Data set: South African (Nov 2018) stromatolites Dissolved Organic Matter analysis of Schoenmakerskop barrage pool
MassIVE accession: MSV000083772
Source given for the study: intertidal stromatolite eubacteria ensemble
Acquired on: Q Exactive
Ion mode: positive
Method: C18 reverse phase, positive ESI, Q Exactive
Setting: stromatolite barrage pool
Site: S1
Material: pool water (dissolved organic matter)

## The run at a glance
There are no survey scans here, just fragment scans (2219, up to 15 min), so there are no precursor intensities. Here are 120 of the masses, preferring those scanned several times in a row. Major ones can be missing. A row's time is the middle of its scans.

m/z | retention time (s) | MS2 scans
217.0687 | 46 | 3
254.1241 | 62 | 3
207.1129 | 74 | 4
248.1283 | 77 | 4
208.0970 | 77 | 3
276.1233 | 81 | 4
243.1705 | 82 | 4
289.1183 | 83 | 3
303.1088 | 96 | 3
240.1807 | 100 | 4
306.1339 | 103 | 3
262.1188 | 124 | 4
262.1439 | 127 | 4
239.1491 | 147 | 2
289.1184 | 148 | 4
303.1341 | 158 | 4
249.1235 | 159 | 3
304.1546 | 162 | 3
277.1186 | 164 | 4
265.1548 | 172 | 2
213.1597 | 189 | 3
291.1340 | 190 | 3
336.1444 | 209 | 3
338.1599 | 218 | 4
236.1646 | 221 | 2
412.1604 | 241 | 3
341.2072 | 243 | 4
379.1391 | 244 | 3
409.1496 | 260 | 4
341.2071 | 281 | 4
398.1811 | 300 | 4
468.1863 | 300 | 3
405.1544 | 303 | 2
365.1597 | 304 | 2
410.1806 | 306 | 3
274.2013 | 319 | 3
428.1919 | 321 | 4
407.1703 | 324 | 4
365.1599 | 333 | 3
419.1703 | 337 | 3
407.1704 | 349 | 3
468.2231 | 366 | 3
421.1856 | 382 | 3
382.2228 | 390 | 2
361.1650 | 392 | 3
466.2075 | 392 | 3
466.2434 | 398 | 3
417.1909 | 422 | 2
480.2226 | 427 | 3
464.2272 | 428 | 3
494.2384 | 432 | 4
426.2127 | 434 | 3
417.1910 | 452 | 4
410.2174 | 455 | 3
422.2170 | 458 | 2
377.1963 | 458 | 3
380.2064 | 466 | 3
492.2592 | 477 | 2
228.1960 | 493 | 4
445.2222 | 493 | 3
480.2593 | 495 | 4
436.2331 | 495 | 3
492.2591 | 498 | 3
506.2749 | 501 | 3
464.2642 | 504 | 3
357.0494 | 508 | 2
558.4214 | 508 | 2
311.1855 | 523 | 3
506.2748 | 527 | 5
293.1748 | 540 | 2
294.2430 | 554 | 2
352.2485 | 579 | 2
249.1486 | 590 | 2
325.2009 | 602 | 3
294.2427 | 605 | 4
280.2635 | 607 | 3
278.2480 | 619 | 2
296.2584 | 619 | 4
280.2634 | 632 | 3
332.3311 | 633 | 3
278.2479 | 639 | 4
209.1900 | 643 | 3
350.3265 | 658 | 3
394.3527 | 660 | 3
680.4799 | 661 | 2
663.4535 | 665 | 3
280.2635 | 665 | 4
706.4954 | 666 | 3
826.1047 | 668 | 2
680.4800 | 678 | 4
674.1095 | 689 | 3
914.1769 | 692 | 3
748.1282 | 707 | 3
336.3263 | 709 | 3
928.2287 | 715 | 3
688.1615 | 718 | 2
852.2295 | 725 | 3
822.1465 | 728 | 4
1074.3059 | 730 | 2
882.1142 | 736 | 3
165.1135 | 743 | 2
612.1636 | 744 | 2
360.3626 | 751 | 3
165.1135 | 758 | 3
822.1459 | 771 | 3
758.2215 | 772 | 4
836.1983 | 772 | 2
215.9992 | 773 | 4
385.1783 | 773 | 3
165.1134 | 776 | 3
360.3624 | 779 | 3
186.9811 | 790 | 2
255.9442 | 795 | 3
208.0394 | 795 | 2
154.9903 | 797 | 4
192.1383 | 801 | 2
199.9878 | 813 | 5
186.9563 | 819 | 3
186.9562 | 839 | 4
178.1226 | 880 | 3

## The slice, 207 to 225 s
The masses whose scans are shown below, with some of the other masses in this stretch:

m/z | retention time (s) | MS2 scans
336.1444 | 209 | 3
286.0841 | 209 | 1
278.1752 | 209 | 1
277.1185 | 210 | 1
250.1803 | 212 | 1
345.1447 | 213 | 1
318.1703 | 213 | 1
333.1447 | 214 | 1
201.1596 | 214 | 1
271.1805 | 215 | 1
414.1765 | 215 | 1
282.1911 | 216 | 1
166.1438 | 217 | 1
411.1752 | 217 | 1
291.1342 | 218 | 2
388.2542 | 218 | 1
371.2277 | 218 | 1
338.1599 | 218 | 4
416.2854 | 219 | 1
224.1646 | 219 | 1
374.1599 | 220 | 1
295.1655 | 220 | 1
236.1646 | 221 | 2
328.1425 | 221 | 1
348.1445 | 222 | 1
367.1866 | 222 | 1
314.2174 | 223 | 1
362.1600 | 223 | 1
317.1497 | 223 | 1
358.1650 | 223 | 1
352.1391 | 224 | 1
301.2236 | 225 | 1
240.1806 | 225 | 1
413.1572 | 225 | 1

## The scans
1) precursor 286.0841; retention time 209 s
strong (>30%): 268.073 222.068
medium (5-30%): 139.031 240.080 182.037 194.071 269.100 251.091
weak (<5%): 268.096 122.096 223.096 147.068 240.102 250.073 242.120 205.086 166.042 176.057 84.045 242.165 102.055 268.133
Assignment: Likely formula C13H16ClNO4 ([M+H]+, ion C13H17ClNO4+).
Annotated peaks:
122.096: C8H12N+
139.031: C8H8Cl+
182.037: C9H9ClNO+
222.068: C12H13ClNO+ (loss of CH2O2 + H2O)
268.073: C13H15ClNO3+ (loss of H2O)

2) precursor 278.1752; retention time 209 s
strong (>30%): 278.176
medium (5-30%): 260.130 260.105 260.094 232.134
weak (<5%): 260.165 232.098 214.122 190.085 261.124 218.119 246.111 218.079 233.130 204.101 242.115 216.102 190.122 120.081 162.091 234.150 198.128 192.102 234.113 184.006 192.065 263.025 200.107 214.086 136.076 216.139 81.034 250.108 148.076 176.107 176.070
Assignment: Ion formula probably C16H24NO3+.

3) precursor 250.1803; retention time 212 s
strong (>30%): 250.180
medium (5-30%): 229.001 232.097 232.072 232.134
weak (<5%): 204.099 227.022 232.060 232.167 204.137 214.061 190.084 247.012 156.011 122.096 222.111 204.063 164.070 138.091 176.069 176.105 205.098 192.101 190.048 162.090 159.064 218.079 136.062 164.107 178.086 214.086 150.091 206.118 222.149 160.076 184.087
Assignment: Ion formula probably C15H24NO2+.

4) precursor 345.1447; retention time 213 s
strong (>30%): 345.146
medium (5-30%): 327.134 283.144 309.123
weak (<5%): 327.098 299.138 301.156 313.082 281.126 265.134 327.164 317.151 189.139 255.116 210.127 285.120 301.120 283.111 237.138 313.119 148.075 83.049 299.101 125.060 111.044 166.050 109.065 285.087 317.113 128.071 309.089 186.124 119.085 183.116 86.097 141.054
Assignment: Ion formula C18H21N2O5+; adduct and structure open.
Annotated peaks:
189.139: C12H17N2+
210.127: C15H16N+
237.138: C16H17N2+
265.134: C17H17N2O+ (loss of CH4O4)
283.144: C17H19N2O2+ (loss of CH2O3)
299.138: C17H19N2O3+ (loss of CH2O2)
309.123: C18H17N2O3+ (loss of 2 H2O)
327.134: C18H19N2O4+ (loss of H2O)
345.146: C18H21N2O5+ precursor

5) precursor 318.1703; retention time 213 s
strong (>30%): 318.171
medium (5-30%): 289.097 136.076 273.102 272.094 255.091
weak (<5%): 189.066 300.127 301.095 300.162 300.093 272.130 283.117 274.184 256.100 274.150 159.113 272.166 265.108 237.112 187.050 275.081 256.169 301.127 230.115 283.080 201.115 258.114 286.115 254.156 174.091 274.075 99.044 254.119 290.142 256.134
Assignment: Ion formula probably C18H24NO4+. This scan alone may not settle the call.

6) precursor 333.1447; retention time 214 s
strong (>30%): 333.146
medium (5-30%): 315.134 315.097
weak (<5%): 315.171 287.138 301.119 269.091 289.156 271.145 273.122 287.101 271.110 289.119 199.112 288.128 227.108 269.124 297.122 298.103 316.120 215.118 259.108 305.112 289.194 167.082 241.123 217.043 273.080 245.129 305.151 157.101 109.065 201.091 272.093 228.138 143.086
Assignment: Likely formula C17H20N2O5 ([M+H]+, ion C17H21N2O5+).

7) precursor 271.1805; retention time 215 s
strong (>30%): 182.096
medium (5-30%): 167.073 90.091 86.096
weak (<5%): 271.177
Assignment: [M+H]+ of C17H22N2O, probably Doxylamine, CN(C)CCOC(C)(c1ccccc1)c1ccccn1. Likely class: Benzene and substituted derivatives.
Ranked candidates for C17H22N2O [M+H]+:
Doxylamine, CN(C)CCOC(C)(c1ccccc1)c1ccccn1 (0.87)
something else (0.13)
Annotated peaks:
86.096: C5H12N+
90.091: C4H12NO+
167.073: C12H9N+•
182.096: C13H12N+ (loss of C4H11NO)

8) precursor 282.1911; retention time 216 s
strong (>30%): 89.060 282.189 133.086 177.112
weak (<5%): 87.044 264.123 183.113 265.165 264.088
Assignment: [M+NH4]+ of C12H24O6, probably 18-Crown-6, C1COCCOCCOCCOCCOCCO1.
Ranked candidates for C12H24O6 [M+NH4]+:
18-Crown-6, C1COCCOCCOCCOCCOCCO1 (0.79)
something else (0.21)
Annotated peaks:
89.060: C4H9O2+
133.086: C6H13O3+
177.112: C8H17O4+
282.189: C12H28NO6+ precursor

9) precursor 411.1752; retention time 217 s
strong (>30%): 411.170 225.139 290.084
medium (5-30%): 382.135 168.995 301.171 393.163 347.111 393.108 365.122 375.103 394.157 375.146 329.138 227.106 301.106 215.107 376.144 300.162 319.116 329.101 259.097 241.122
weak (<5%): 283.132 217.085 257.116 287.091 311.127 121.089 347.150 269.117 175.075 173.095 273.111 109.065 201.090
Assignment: Fragments with one fitting formula: 109.065 C7H9O+. Formula: undetermined. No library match.

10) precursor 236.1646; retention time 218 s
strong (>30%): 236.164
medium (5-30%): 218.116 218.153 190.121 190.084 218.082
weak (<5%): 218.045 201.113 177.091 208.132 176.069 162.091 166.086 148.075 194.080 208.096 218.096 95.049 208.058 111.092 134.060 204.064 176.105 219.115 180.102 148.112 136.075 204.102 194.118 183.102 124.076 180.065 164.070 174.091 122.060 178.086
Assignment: Ion formula probably C14H22NO2+.

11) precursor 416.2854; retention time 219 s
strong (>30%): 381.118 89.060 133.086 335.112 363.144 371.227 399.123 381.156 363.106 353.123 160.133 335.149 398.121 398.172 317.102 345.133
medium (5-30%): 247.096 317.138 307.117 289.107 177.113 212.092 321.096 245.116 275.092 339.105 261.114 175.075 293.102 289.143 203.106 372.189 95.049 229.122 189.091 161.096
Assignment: Ion formula probably C18H42NO9+.

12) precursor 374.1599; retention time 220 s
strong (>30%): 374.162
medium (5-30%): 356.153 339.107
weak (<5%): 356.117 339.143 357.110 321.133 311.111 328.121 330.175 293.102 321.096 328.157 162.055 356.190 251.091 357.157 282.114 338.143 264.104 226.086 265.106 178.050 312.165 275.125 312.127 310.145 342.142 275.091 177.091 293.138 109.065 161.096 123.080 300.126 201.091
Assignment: Ion formula probably C20H24NO6+. This scan alone may not settle the call.

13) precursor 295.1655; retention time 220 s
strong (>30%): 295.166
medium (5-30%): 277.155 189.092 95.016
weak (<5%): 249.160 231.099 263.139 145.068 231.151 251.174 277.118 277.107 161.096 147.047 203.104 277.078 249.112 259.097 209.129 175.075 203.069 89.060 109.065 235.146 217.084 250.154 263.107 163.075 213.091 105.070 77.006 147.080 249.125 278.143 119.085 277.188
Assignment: Likely formula C15H22N2O4 ([M+H]+, ion C15H23N2O4+).
Annotated peaks:
105.070: C8H9+
109.065: C7H9O+
119.085: C9H11+
147.080: C10H11O+
161.096: C11H13O+
163.075: C10H11O2+
175.075: C11H11O2+
209.129: C11H17N2O2+ (loss of C4H6O2)
213.091: C14H13O2+
249.112: C14H17O4+ (loss of CH6N2)
249.160: C14H21N2O2+ (loss of CH2O2)
263.139: C14H19N2O3+ (loss of CH4O)
277.155: C15H21N2O3+ (loss of H2O)
295.166: C15H23N2O4+ precursor

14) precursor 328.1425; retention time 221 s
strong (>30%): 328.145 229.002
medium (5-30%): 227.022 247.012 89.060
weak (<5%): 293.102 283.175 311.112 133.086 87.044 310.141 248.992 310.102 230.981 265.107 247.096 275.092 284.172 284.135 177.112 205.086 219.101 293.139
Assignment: Fragments with one fitting formula: 133.086 C6H13O3+, 89.060 C4H9O2+. Formula: undetermined. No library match.

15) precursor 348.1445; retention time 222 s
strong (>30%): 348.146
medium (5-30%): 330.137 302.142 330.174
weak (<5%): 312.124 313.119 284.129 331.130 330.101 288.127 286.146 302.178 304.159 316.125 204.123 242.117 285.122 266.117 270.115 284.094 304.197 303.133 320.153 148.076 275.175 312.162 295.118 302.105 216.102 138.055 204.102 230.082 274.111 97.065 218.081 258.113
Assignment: Likely formula C18H21NO6 ([M+H]+, ion C18H22NO6+).

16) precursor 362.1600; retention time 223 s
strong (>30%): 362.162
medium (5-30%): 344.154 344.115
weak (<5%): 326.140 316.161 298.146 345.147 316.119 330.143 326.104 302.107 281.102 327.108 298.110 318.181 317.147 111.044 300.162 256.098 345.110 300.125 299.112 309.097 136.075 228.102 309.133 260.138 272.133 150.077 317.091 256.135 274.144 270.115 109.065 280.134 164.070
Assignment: Neutral losses: 2 H2O to 326.140, C2H6O to 316.119. Fragments with one fitting formula: 150.077 C6H8N5+, 136.075 C8H10NO+, 111.044 C6H7O2+, 109.065 C7H9O+. Formula: undetermined. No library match.

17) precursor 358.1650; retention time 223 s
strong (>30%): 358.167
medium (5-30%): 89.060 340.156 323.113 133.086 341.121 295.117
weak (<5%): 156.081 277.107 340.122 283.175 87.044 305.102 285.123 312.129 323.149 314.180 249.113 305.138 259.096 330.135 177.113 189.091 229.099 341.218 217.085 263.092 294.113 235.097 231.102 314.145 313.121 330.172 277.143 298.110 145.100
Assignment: Fragments with one fitting formula: 156.081 C11H10N+, 133.086 C6H13O3+, 89.060 C4H9O2+, 87.044 C4H7O2+. Often a marker: 133.086 (polyethylene glycol unit), 89.060 (polyethylene glycol unit); isomers are possible. Formula: undetermined. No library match.

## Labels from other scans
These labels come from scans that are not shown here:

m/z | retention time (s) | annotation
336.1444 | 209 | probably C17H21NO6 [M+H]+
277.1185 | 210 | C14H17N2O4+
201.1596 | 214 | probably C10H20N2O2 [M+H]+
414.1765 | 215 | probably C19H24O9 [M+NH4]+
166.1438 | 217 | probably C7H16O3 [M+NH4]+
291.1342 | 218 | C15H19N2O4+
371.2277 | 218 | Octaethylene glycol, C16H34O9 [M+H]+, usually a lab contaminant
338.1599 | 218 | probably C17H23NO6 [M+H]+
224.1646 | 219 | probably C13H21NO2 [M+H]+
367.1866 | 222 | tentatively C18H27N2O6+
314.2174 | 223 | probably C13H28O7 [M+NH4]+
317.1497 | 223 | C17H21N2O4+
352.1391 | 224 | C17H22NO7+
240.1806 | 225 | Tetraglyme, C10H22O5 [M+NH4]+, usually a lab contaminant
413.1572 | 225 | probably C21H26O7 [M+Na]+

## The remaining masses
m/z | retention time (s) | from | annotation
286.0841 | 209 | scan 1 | probably C13H16ClNO4 [M+H]+
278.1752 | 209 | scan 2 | tentatively C16H24NO3+
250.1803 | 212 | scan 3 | tentatively C15H24NO2+
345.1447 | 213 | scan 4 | C18H21N2O5+
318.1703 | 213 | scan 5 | tentatively C18H24NO4+
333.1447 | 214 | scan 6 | probably C17H20N2O5 [M+H]+
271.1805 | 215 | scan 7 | likely Doxylamine, C17H22N2O [M+H]+
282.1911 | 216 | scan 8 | likely 18-Crown-6, C12H24O6 [M+NH4]+, usually a lab contaminant
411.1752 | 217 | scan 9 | unknown
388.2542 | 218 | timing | probably [M+NH4]+ of the molecule that gives 371.2277 (Octaethylene glycol), usually a lab contaminant
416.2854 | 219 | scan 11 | tentatively C18H42NO9+
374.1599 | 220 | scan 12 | tentatively C20H24NO6+
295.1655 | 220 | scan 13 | probably C15H22N2O4 [M+H]+
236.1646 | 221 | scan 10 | tentatively C14H22NO2+
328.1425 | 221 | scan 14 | unknown
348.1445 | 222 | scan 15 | probably C18H21NO6 [M+H]+
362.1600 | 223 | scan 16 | unknown
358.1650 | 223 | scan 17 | unknown
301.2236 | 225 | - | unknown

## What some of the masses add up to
- At 218 s, 2 masses probably come from one molecule, Octaethylene glycol (C16H34O9), usually a lab contaminant: 371.2277 [M+H]+ and 388.2542 [M+NH4]+.